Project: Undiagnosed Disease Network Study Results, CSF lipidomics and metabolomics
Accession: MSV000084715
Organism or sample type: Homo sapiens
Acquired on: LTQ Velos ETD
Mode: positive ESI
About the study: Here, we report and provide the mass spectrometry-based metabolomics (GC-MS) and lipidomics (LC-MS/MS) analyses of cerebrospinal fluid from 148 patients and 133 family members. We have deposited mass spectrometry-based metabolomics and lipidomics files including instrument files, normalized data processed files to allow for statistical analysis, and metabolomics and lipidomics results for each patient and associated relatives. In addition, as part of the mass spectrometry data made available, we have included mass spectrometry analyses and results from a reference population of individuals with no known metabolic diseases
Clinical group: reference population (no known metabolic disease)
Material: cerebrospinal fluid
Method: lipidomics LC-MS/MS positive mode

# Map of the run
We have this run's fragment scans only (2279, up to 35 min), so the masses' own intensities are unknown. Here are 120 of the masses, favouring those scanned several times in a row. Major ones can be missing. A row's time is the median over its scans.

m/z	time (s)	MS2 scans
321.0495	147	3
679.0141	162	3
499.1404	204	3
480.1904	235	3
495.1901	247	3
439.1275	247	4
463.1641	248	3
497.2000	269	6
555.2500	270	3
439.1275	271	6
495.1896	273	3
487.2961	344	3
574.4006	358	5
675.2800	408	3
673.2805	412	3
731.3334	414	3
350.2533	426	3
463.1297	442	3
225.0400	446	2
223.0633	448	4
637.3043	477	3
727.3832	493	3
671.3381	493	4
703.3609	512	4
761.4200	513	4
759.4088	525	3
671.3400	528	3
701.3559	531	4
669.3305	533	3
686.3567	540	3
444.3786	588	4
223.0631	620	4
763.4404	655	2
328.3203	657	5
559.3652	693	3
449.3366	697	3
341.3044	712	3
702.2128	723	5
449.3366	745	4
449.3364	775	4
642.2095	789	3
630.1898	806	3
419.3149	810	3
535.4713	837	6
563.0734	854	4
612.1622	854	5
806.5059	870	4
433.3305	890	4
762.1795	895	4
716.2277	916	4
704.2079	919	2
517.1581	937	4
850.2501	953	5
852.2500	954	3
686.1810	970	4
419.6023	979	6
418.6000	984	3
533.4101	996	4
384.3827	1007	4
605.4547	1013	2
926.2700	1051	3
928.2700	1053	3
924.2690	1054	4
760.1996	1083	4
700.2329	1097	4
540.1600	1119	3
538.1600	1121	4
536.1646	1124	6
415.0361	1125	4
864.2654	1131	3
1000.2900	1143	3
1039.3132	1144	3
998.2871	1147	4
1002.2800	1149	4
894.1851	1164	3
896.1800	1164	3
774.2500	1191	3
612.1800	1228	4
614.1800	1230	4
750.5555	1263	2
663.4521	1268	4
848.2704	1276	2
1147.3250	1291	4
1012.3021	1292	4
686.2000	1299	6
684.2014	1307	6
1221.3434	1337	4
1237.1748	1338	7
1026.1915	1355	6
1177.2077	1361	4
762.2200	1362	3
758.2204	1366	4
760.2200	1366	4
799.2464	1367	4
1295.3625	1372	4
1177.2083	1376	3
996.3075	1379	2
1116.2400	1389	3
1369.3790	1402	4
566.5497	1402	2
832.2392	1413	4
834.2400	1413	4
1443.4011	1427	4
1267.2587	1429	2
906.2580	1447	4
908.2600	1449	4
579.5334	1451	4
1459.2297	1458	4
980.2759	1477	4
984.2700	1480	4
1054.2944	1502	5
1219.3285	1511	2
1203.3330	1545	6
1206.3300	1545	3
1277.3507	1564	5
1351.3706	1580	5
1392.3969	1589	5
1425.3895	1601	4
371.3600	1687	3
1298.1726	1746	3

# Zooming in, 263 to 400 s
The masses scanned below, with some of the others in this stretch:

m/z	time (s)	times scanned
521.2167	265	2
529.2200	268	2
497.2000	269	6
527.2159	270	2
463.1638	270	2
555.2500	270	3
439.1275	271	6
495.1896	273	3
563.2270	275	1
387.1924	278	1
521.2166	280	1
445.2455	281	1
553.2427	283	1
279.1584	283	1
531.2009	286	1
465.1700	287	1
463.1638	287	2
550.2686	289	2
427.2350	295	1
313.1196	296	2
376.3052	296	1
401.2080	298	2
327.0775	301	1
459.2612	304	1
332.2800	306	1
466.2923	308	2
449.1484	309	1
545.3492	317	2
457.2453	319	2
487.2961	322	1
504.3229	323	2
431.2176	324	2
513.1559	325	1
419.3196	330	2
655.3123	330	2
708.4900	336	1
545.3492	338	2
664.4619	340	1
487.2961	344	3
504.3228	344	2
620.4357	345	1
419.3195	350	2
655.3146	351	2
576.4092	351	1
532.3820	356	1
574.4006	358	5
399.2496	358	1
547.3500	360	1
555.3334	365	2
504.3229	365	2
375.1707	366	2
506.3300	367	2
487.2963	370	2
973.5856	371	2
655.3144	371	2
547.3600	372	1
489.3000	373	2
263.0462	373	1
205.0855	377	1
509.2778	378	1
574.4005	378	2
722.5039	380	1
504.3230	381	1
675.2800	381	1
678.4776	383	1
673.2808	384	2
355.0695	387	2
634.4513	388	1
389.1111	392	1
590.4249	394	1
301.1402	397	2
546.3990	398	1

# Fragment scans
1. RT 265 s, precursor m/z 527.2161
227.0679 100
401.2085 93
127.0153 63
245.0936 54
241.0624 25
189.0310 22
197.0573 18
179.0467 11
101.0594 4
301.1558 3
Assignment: Ion C22H41O10P2+, likely [M+H]+ of C22H40O10P2; structure open.
Annotated peaks:
- 401.2085 C20H34O6P+ loss of C2H7O4P
- 245.0936 C11H18O4P+
- 241.0624 C11H14O4P+
- 227.0679 C7H16O6P+
- 197.0573 C6H14O5P+
- 189.0310 C7H10O4P+
- 179.0467 C6H12O4P+
- 127.0153 C2H8O4P+
- 101.0594 C5H9O2+
Possible structures for C22H40O10P2 [M+H]+ (probability):
- COP(=O)(OC)OCC(CO)(CO)COP(=O)(OC)Oc1ccc(C(C)(C)C)cc1C(C)(C)C (in silico) (14%)
- other (86%)

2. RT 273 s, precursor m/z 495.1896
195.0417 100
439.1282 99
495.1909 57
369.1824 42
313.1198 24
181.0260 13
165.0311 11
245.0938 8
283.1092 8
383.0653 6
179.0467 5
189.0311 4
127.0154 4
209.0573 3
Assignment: Candidate ion formulas, none certain: C21H37O9P2+ 0.13. Neutral losses: C4H8 to 439.1282.

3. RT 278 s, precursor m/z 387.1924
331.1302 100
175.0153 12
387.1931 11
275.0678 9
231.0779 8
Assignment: Best ion formula, uncertain: C21H27N2O5+. Another ion of the same compound would help confirm this.
Annotated peaks:
- 387.1931 C21H27N2O5+ precursor
- 331.1302 C17H19N2O5+ loss of C4H8
- 275.0678 C13H11N2O5+ loss of C8H16
- 231.0779 C12H11N2O3+ loss of C9H16O2

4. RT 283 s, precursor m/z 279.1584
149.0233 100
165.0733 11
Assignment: Tentatively Dibutyl phthalate, CCCCOC(=O)c1ccccc1C(=O)OCCCC or a related isomer (C16H22O4, [M+H]+). Class: Benzene and substituted derivatives.
Annotated peaks:
- 149.0233 C8H5O3+ loss of C8H18O

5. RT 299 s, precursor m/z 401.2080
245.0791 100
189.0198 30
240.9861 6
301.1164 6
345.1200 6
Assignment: Candidate ion formulas, none certain: C22H29N2O5+ 0.39.

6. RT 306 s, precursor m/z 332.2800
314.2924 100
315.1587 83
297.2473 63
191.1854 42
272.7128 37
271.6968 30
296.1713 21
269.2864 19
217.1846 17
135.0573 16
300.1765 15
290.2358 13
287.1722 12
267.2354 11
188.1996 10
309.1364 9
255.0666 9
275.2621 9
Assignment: Best ion formula, uncertain: C18H38NO4+. A better scan would help confirm this. Much of the strong signal is not assigned to this ion.

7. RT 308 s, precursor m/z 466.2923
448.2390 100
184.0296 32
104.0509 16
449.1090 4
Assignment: Ion formula C22H45NO7P+; adduct and structure open. A better scan would help confirm this. Much of the strong signal is not assigned to this ion.

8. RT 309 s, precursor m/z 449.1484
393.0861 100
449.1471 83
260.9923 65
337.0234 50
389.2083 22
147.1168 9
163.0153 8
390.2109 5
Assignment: Candidate ion formulas, none certain: C20H25N4O6S+ 0.15. Neutral losses: C4H8 to 393.0861.

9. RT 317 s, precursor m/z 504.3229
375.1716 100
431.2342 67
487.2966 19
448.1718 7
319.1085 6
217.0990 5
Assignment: Best ion formula, uncertain: C29H47NO4P+.
Annotated peaks:
- 487.2966 C29H44O4P+ loss of NH3
- 431.2342 C25H36O4P+ loss of C4H11N
- 375.1716 C21H28O4P+ loss of C8H19N
- 319.1085 C17H20O4P+ loss of C12H27N
- 217.0990 C10H18O3P+
Possible structures for C29H43O4P [M+NH4]+ (probability):
- CC(C)(C)c1cc2c(c(C(C)(C)C)c1)OP(=O)(O)Oc1c(cc(C(C)(C)C)cc1C(C)(C)C)C2 (47%)
- other (53%)

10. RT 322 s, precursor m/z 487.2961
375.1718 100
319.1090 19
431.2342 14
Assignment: Tentatively CC(C)(C)c1cc2c(c(C(C)(C)C)c1)OP(=O)(O)Oc1c(cc(C(C)(C)C)cc1C(C)(C)C)C2 (C29H43O4P, [M+H]+). Class: Organic phosphoric acids and derivatives.
Annotated peaks:
- 431.2342 C25H36O4P+ loss of C4H8
- 375.1718 C21H28O4P+ loss of C8H16
- 319.1090 C17H20O4P+ loss of C12H24
Possible structures for C29H43O4P [M+H]+ (probability):
- CC(C)(C)c1cc2c(c(C(C)(C)C)c1)OP(=O)(O)Oc1c(cc(C(C)(C)C)cc1C(C)(C)C)C2 (54%)
- CC(C)(C)c1ccc2c(C(C)(C)C)c1Cc1c(C(C)(C)C)ccc(c1C(C)(C)C)OP(=O)(O)O2 (4%)
- COP1(=O)Oc2c(cc(C(C)(C)C)cc2C(C)(C)C)-c2cc(C(C)(C)C)cc(C(C)(C)C)c2O1 (4%)
- CC(C)(C)c1cc2c(c(C(C)(C)C)c1)Cc1c(cc(C(C)(C)C)cc1C(C)(C)C)OP(=O)(O)O2 (4%)
- other (34%)

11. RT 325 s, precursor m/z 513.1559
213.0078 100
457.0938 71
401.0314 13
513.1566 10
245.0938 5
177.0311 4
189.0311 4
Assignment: Candidate ion formulas, none certain: C18H29N2O15+ 0.15. Neutral losses: C4H8 to 457.0938.

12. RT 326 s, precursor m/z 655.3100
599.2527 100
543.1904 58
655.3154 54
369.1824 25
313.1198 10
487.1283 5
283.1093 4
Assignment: Candidate ion formulas, none certain: C36H47O11+ 0.21.

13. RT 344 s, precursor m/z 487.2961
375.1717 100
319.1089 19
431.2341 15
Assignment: Tentatively CC(C)(C)c1cc2c(c(C(C)(C)C)c1)OP(=O)(O)Oc1c(cc(C(C)(C)C)cc1C(C)(C)C)C2 (C29H43O4P, [M+H]+). Class: Organic phosphoric acids and derivatives.
Annotated peaks:
- 431.2341 C25H36O4P+ loss of C4H8
- 375.1717 C21H28O4P+ loss of C8H16
- 319.1089 C17H20O4P+ loss of C12H24
Possible structures for C29H43O4P [M+H]+ (probability):
- CC(C)(C)c1cc2c(c(C(C)(C)C)c1)OP(=O)(O)Oc1c(cc(C(C)(C)C)cc1C(C)(C)C)C2 (54%)
- CC(C)(C)c1ccc2c(C(C)(C)C)c1Cc1c(C(C)(C)C)ccc(c1C(C)(C)C)OP(=O)(O)O2 (4%)
- COP1(=O)Oc2c(cc(C(C)(C)C)cc2C(C)(C)C)-c2cc(C(C)(C)C)cc(C(C)(C)C)c2O1 (4%)
- CC(C)(C)c1cc2c(c(C(C)(C)C)c1)Cc1c(cc(C(C)(C)C)cc1C(C)(C)C)OP(=O)(O)O2 (4%)
- other (34%)

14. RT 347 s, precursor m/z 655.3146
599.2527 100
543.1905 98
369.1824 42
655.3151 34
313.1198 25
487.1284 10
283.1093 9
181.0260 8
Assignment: Candidate ion formulas, none certain: C40H44N2NaO5+ 0.34. Neutral losses: C4H8 to 599.2527.

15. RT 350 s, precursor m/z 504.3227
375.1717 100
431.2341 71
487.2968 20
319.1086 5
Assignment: Comes out with scan 13, and together they fit one molecule, C29H43O4P, as [M+H]+ there and [M+NH4]+ here. Tentatively CC(C)(C)c1cc2c(c(C(C)(C)C)c1)OP(=O)(O)Oc1c(cc(C(C)(C)C)cc1C(C)(C)C)C2 (C29H43O4P, [M+NH4]+).
Annotated peaks:
- 487.2968 C29H44O4P+ loss of NH3
- 431.2341 C25H36O4P+ loss of C4H11N
- 375.1717 C21H28O4P+ loss of C8H19N
- 319.1086 C17H20O4P+ loss of C12H27N
Possible structures for C29H43O4P [M+NH4]+ (probability):
- CC(C)(C)c1cc2c(c(C(C)(C)C)c1)OP(=O)(O)Oc1c(cc(C(C)(C)C)cc1C(C)(C)C)C2 (62%)
- other (38%)

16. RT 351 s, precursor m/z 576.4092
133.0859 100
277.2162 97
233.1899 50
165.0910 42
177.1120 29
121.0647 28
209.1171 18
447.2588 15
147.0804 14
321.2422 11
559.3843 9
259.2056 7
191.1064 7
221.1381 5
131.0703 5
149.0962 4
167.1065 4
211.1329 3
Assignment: Tentatively Anapoe-X-114, CC(C)(C)CC(C)(C)c1ccc(OCCOCCOCCOCCOCCOCCOCCOCCO)cc1 (C30H54O9, [M+NH4]+). Class: Benzene and substituted derivatives.
Annotated peaks:
- 559.3843 C30H55O9+ loss of NH3
- 447.2588 C22H39O9+ loss of C8H19N
- 277.2162 C18H29O2+
- 259.2056 C18H27O+
- 233.1899 C16H25O+
- 221.1381 C10H21O5+
- 209.1171 C12H17O3+
- 191.1064 C12H15O2+
- 177.1120 C8H17O4+
- 165.0910 C10H13O2+
- 149.0962 C10H13O+
- 147.0804 C10H11O+
- 133.0859 C6H13O3+
- 131.0703 C6H11O3+
- 121.0647 C8H9O+
Possible structures for C30H54O9 [M+NH4]+ (probability):
- Anapoe-X-114, CC(C)(C)CC(C)(C)c1ccc(OCCOCCOCCOCCOCCOCCOCCOCCO)cc1 (61%)
- other (39%)

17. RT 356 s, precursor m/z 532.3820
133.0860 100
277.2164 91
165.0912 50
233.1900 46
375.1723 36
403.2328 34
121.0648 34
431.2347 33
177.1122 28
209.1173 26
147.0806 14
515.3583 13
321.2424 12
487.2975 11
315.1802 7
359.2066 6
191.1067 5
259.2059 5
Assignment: [M+NH4]+ of C28H50O8, probably CC(C)(C)CC(C)(C)c1ccc(OCCOCCOCCOCCOCCOCCOCCO)cc1. Class: Benzene and substituted derivatives.
Annotated peaks:
- 515.3583 C28H51O8+ loss of NH3
- 403.2328 C20H35O8+ (piece *c1ccc(OCCOCCOCCOCCOCCOCCOCCO)cc1)
- 359.2066 C18H31O7+ loss of C10H23NO
- 315.1802 C16H27O6+
- 277.2164 C18H29O2+ (piece *CCOCCOc1ccc(C(C)(C)CC(C)(C)C)cc1)
- 259.2059 C18H27O+
- 233.1900 C16H25O+ (piece *CCOc1ccc(C(C)(C)CC(C)(C)C)cc1)
- 209.1173 C12H17O3+
- 191.1067 C12H15O2+
- 165.0912 C10H13O2+
- 147.0806 C10H11O+
- 121.0648 C8H9O+
Possible structures for C28H50O8 [M+NH4]+ (probability):
- CC(C)(C)CC(C)(C)c1ccc(OCCOCCOCCOCCOCCOCCOCCO)cc1 (73%)
- other (27%)

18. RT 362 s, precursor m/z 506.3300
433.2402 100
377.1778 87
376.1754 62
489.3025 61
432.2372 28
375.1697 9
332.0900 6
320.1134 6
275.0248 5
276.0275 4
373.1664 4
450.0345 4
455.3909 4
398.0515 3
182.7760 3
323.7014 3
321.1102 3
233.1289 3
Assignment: Best ion formula, uncertain: C29H47NO4P+. What was isolated is the M+2 isotope of that ion.

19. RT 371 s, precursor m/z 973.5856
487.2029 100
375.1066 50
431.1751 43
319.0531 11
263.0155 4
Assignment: Best ion formula, uncertain: C58H87O8P2+. A better scan would help confirm this.

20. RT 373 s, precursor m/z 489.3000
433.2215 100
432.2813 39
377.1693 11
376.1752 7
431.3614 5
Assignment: Best ion formula, uncertain: C29H44O4P+. What was isolated is the M+2 isotope of that ion.

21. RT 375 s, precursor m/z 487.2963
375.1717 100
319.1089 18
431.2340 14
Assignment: Tentatively CC(C)(C)c1cc2c(c(C(C)(C)C)c1)OP(=O)(O)Oc1c(cc(C(C)(C)C)cc1C(C)(C)C)C2 (C29H43O4P, [M+H]+). Class: Organic phosphoric acids and derivatives.
Annotated peaks:
- 431.2340 C25H36O4P+ loss of C4H8
- 375.1717 C21H28O4P+ loss of C8H16
- 319.1089 C17H20O4P+ loss of C12H24
Possible structures for C29H43O4P [M+H]+ (probability):
- CC(C)(C)c1cc2c(c(C(C)(C)C)c1)OP(=O)(O)Oc1c(cc(C(C)(C)C)cc1C(C)(C)C)C2 (54%)
- CC(C)(C)c1ccc2c(C(C)(C)C)c1Cc1c(C(C)(C)C)ccc(c1C(C)(C)C)OP(=O)(O)O2 (4%)
- COP1(=O)Oc2c(cc(C(C)(C)C)cc2C(C)(C)C)-c2cc(C(C)(C)C)cc(C(C)(C)C)c2O1 (4%)
- CC(C)(C)c1cc2c(c(C(C)(C)C)c1)Cc1c(cc(C(C)(C)C)cc1C(C)(C)C)OP(=O)(O)O2 (4%)
- other (34%)

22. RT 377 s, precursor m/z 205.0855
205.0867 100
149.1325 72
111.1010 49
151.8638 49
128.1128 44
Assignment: Best ion formula, uncertain: C12H13O3+. A better scan would help confirm this.

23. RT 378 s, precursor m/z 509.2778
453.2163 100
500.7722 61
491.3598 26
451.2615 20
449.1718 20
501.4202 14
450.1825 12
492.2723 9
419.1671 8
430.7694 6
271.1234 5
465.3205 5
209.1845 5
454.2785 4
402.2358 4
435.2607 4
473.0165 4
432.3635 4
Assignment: Ion formula C29H43NaO4P+; adduct and structure open. Another ion of the same compound would help confirm this.

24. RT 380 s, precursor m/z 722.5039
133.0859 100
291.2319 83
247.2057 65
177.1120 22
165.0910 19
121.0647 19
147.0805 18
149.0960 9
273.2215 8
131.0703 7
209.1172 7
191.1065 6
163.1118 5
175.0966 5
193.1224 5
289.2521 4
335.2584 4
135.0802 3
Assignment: Tentatively CCCCCCCCCc1ccc(OCCOCCOCCOCCOCCOCCOCCOCCOCCOCCOCCO)cc1 or a related isomer (C37H68O12, [M+NH4]+). Class: Phenol ethers.
Annotated peaks:
- 291.2319 C19H31O2+
- 289.2521 C20H33O+
- 273.2215 C19H29O+
- 247.2057 C17H27O+
- 209.1172 C12H17O3+
- 193.1224 C12H17O2+
- 191.1065 C12H15O2+
- 177.1120 C8H17O4+
- 175.0966 C8H15O4+
- 165.0910 C10H13O2+
- 163.1118 C11H15O+
- 149.0960 C10H13O+
- 147.0805 C10H11O+
- 133.0859 C6H13O3+
- 131.0703 C6H11O3+
- 121.0647 C8H9O+
Possible structures for C37H68O12 [M+NH4]+ (probability):
- CCCCCCCCCc1ccc(OCCOCCOCCOCCOCCOCCOCCOCCOCCOCCOCCO)cc1 (39%)
- CCCCCCC(C)(C)c1ccc(OCCOCCOCCOCCOCCOCCOCCOCCOCCOCCOCCO)cc1 (5%)
- CCC(C)CCC(CC)c1ccc(OCCOCCOCCOCCOCCOCCOCCOCCOCCOCCOCCO)cc1 (5%)
- CCCCCC(C)(CC)c1ccc(OCCOCCOCCOCCOCCOCCOCCOCCOCCOCCOCCO)cc1 (4%)
- other (47%)

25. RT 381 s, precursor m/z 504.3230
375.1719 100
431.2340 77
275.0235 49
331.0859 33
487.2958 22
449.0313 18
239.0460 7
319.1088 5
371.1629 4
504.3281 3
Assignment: Tentatively CC(C)(C)c1cc2c(c(C(C)(C)C)c1)OP(=O)(O)Oc1c(cc(C(C)(C)C)cc1C(C)(C)C)C2 (C29H43O4P, [M+NH4]+). A better scan would help confirm this.
Annotated peaks:
- 504.3281 C29H47NO4P+ precursor
- 487.2958 C29H44O4P+ loss of NH3
- 431.2340 C25H36O4P+ loss of C4H11N
- 375.1719 C21H28O4P+ loss of C8H19N
- 319.1088 C17H20O4P+ loss of C12H27N
- 239.0460 C11H12O4P+
Possible structures for C29H43O4P [M+NH4]+ (probability):
- CC(C)(C)c1cc2c(c(C(C)(C)C)c1)OP(=O)(O)Oc1c(cc(C(C)(C)C)cc1C(C)(C)C)C2 (57%)
- other (43%)

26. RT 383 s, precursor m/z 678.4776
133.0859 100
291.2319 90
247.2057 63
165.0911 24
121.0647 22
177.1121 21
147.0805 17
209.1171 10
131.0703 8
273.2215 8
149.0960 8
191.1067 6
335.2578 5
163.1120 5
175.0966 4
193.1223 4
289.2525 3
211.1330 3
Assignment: Tentatively CCCCCCCCCc1ccc(OCCOCCOCCOCCOCCOCCOCCOCCOCCOCCO)cc1 or a related isomer (C35H64O11, [M+NH4]+). Class: Phenol ethers. A better scan would help confirm this.
Annotated peaks:
- 335.2578 C21H35O3+
- 291.2319 C19H31O2+
- 273.2215 C19H29O+
- 247.2057 C17H27O+
- 209.1171 C12H17O3+
- 191.1067 C12H15O2+
- 177.1121 C8H17O4+
- 175.0966 C8H15O4+
- 165.0911 C10H13O2+
- 163.1120 C11H15O+
- 149.0960 C10H13O+
- 147.0805 C10H11O+
- 133.0859 C6H13O3+
- 131.0703 C6H11O3+
- 121.0647 C8H9O+
Possible structures for C35H64O11 [M+NH4]+ (probability):
- CCCCCCCCCc1ccc(OCCOCCOCCOCCOCCOCCOCCOCCOCCOCCO)cc1 (30%)
- CC(C)CC(C)CC(C)c1ccc(OCCOCCOCCOCCOCCOCCOCCOCCOCCOCCO)cc1 (5%)
- CCC(C)CCC(CC)c1ccc(OCCOCCOCCOCCOCCOCCOCCOCCOCCOCCO)cc1 (5%)
- CCCCCCC(C)(C)c1ccc(OCCOCCOCCOCCOCCOCCOCCOCCOCCOCCO)cc1 (3%)
- CC(C)CCCCCCc1ccc(OCCOCCOCCOCCOCCOCCOCCOCCOCCOCCO)cc1 (3%)
- other (54%)

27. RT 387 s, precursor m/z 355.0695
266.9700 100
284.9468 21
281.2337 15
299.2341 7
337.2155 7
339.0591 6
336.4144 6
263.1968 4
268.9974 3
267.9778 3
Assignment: Reads as siloxane background ion. A better scan would help confirm this.

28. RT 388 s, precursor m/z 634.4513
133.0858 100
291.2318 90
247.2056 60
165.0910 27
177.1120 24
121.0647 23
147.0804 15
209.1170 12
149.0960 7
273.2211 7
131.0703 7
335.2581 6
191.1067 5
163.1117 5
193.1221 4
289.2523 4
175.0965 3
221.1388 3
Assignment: Tentatively Nonoxynol-9, CCCCCCCCCc1ccc(OCCOCCOCCOCCOCCOCCOCCOCCOCCO)cc1 (C33H60O10, [M+NH4]+). Class: Phenol ethers.
Annotated peaks:
- 335.2581 C21H35O3+
- 291.2318 C19H31O2+
- 273.2211 C19H29O+
- 247.2056 C17H27O+
- 209.1170 C12H17O3+
- 191.1067 C12H15O2+
- 177.1120 C8H17O4+
- 165.0910 C10H13O2+
- 163.1117 C11H15O+
- 149.0960 C10H13O+
- 147.0804 C10H11O+
- 133.0858 C6H13O3+
- 131.0703 C6H11O3+
- 121.0647 C8H9O+
Possible structures for C33H60O10 [M+NH4]+ (probability):
- Nonoxynol-9, CCCCCCCCCc1ccc(OCCOCCOCCOCCOCCOCCOCCOCCOCCO)cc1 (52%)
- CCC(C)CCC(CC)c1ccc(OCCOCCOCCOCCOCCOCCOCCOCCOCCO)cc1 (7%)
- CCC(C)CC(C)(CC)c1ccc(OCCOCCOCCOCCOCCOCCOCCOCCOCCO)cc1 (6%)
- CCCCCCC(C)(C)c1ccc(OCCOCCOCCOCCOCCOCCOCCOCCOCCO)cc1 (5%)
- other (30%)

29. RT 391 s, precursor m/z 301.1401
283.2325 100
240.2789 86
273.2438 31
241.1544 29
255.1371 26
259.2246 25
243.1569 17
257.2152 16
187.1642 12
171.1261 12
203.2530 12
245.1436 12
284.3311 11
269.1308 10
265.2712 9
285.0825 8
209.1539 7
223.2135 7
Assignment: Best ion formula, uncertain: C16H22NaO4+. Another ion of the same compound would help confirm this.

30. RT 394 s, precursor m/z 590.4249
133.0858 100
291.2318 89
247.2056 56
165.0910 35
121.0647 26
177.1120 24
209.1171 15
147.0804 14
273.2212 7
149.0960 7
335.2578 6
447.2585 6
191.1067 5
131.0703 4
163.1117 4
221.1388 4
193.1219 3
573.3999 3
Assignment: Ion C31H60NO9+, likely [M+NH4]+ of C31H56O9; structure open. A better scan would help confirm this.
Annotated peaks:
- 447.2585 C22H39O9+ loss of C9H21N
- 291.2318 C19H31O2+
- 273.2212 C19H29O+
- 247.2056 C17H27O+
- 209.1171 C12H17O3+
- 191.1067 C12H15O2+
- 165.0910 C10H13O2+
- 149.0960 C10H13O+
- 147.0804 C10H11O+
- 131.0703 C6H11O3+
- 121.0647 C8H9O+
Possible structures for C31H56O9 [M+NH4]+ (probability):
- CCCCCCCCCc1ccc(OCCOCCOCCOCCOCCOCCOCCOCCO)cc1 (24%)
- CCCCCCC(C)(C)c1ccc(OCCOCCOCCOCCOCCOCCOCCOCCO)cc1 (16%)
- other (60%)

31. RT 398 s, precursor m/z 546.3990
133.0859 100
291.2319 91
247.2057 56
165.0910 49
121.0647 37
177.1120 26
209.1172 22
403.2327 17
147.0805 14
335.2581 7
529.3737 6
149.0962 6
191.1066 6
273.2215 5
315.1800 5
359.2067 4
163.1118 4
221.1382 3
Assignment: Tentatively CCCCCCCCCc1ccc(OCCOCCOCCOCCOCCOCCOCCO)cc1 or a related isomer (C29H52O8, [M+NH4]+).
Annotated peaks:
- 529.3737 C29H53O8+ loss of NH3
- 403.2327 C20H35O8+ loss of C9H21N
- 359.2067 C18H31O7+ loss of C11H25NO
- 315.1800 C16H27O6+
- 291.2319 C19H31O2+
- 273.2215 C19H29O+
- 247.2057 C17H27O+
- 209.1172 C12H17O3+
- 191.1066 C12H15O2+
- 165.0910 C10H13O2+
- 149.0962 C10H13O+
- 147.0805 C10H11O+
- 121.0647 C8H9O+
Possible structures for C29H52O8 [M+NH4]+ (probability):
- CCCCCCCCCc1ccc(OCCOCCOCCOCCOCCOCCOCCO)cc1 (21%)
- CCCCCCC(C)(C)c1ccc(OCCOCCOCCOCCOCCOCCOCCO)cc1 (17%)
- other (62%)

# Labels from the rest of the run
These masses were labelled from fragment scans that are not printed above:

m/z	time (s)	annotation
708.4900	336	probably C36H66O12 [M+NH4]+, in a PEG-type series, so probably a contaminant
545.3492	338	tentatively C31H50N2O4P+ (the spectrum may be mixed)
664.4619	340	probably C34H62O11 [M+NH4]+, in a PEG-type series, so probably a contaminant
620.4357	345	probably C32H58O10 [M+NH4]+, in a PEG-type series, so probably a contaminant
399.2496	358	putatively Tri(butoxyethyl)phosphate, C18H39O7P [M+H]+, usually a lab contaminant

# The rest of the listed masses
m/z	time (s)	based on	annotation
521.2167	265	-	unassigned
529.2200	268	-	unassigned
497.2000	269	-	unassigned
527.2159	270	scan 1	probably C22H40O10P2 [M+H]+
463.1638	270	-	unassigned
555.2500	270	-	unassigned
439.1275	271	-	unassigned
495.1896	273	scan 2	unassigned
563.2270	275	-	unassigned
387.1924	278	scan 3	tentatively C21H27N2O5+
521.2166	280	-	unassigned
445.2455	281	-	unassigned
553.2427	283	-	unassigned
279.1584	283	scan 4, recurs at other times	tentatively Dibutyl phthalate or an isomer, C16H22O4 [M+H]+, usually a lab contaminant (perhaps background, or a peak's tail)
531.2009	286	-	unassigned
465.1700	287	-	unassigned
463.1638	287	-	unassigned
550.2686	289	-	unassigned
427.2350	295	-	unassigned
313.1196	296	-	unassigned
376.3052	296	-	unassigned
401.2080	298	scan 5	unassigned
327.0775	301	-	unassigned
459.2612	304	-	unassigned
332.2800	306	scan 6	tentatively C18H38NO4+ (the spectrum may be mixed)
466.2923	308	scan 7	probably C22H45NO7P+ (the spectrum may be mixed)
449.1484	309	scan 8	unassigned
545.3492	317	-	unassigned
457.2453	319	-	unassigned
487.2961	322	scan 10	tentatively CC(C)(C)c1cc2c(c(C(C)(C)C)c1)OP(=O)(O)Oc1c(cc(C(C)(C)C)cc1C(C)(C)C)C2, C29H43O4P [M+H]+, usually a lab contaminant
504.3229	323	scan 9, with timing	probably [M+NH4]+ of the molecule that gives 487.2961 (C29H43O4P), usually a lab contaminant
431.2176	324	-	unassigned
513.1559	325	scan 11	unassigned
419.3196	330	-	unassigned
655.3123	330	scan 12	unassigned
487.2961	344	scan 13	tentatively CC(C)(C)c1cc2c(c(C(C)(C)C)c1)OP(=O)(O)Oc1c(cc(C(C)(C)C)cc1C(C)(C)C)C2, C29H43O4P [M+H]+, usually a lab contaminant
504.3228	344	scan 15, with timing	probably [M+NH4]+ of the molecule that gives 487.2961 (C29H43O4P), usually a lab contaminant
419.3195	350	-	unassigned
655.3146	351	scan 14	unassigned
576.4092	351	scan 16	tentatively Anapoe-X-114, C30H54O9 [M+NH4]+, usually a lab contaminant
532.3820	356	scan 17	likely CC(C)(C)CC(C)(C)c1ccc(OCCOCCOCCOCCOCCOCCOCCO)cc1, C28H50O8 [M+NH4]+, usually a lab contaminant
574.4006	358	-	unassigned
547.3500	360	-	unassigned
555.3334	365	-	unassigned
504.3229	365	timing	probably [M+NH4]+ of the molecule that gives 487.2963 (C29H43O4P), usually a lab contaminant
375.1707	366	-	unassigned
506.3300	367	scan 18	perhaps an isotope peak of C29H47NO4P+
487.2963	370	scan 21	tentatively CC(C)(C)c1cc2c(c(C(C)(C)C)c1)OP(=O)(O)Oc1c(cc(C(C)(C)C)cc1C(C)(C)C)C2, C29H43O4P [M+H]+, usually a lab contaminant
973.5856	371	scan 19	tentatively C58H87O8P2+
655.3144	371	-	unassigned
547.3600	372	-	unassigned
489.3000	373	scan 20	perhaps an isotope peak of C29H44O4P+
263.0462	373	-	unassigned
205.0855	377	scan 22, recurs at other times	tentatively C12H13O3+ (perhaps background, or a peak's tail)
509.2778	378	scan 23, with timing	probably [M+Na]+ of the molecule that gives 504.3230 (C29H43O4P), usually a lab contaminant
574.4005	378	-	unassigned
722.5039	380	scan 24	tentatively CCCCCCCCCc1ccc(OCCOCCOCCOCCOCCOCCOCCOCCOCCOCCOCCO)cc1 or an isomer, C37H68O12 [M+NH4]+, usually a lab contaminant
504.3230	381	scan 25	tentatively CC(C)(C)c1cc2c(c(C(C)(C)C)c1)OP(=O)(O)Oc1c(cc(C(C)(C)C)cc1C(C)(C)C)C2, C29H43O4P [M+NH4]+, usually a lab contaminant
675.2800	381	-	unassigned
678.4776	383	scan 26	tentatively CCCCCCCCCc1ccc(OCCOCCOCCOCCOCCOCCOCCOCCOCCOCCO)cc1 or an isomer, C35H64O11 [M+NH4]+, usually a lab contaminant
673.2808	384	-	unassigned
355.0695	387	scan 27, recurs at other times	probably a siloxane background ion (perhaps background, or a peak's tail)
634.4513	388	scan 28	tentatively Nonoxynol-9, C33H60O10 [M+NH4]+, usually a lab contaminant
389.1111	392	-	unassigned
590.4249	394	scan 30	probably C31H56O9 [M+NH4]+, in a PEG-type series, so probably a contaminant
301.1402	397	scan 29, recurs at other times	tentatively C16H22NaO4+ (perhaps background, or a peak's tail)
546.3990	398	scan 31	tentatively CCCCCCCCCc1ccc(OCCOCCOCCOCCOCCOCCOCCO)cc1 or an isomer, C29H52O8 [M+NH4]+, usually a lab contaminant

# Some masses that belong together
- At 322 s, 2 masses probably come from one molecule, tentatively CC(C)(C)c1cc2c(c(C(C)(C)C)c1)OP(=O)(O)Oc1c(cc(C(C)(C)C)cc1C(C)(C)C)C2 (C29H43O4P), usually a lab contaminant: 487.2961 [M+H]+ and 504.3229 [M+NH4]+.
- At 344 s, 2 masses probably come from one molecule, tentatively CC(C)(C)c1cc2c(c(C(C)(C)C)c1)OP(=O)(O)Oc1c(cc(C(C)(C)C)cc1C(C)(C)C)C2 (C29H43O4P), usually a lab contaminant: 487.2961 [M+H]+ and 504.3228 [M+NH4]+.
- At 370 s, 2 masses probably come from one molecule, tentatively CC(C)(C)c1cc2c(c(C(C)(C)C)c1)OP(=O)(O)Oc1c(cc(C(C)(C)C)cc1C(C)(C)C)C2 (C29H43O4P), usually a lab contaminant: 487.2963 [M+H]+ and 504.3229 [M+NH4]+.
- At 381 s, 2 masses probably come from one molecule, tentatively CC(C)(C)c1cc2c(c(C(C)(C)C)c1)OP(=O)(O)Oc1c(cc(C(C)(C)C)cc1C(C)(C)C)C2 (C29H43O4P), usually a lab contaminant: 504.3230 [M+NH4]+ and 509.2778 [M+Na]+.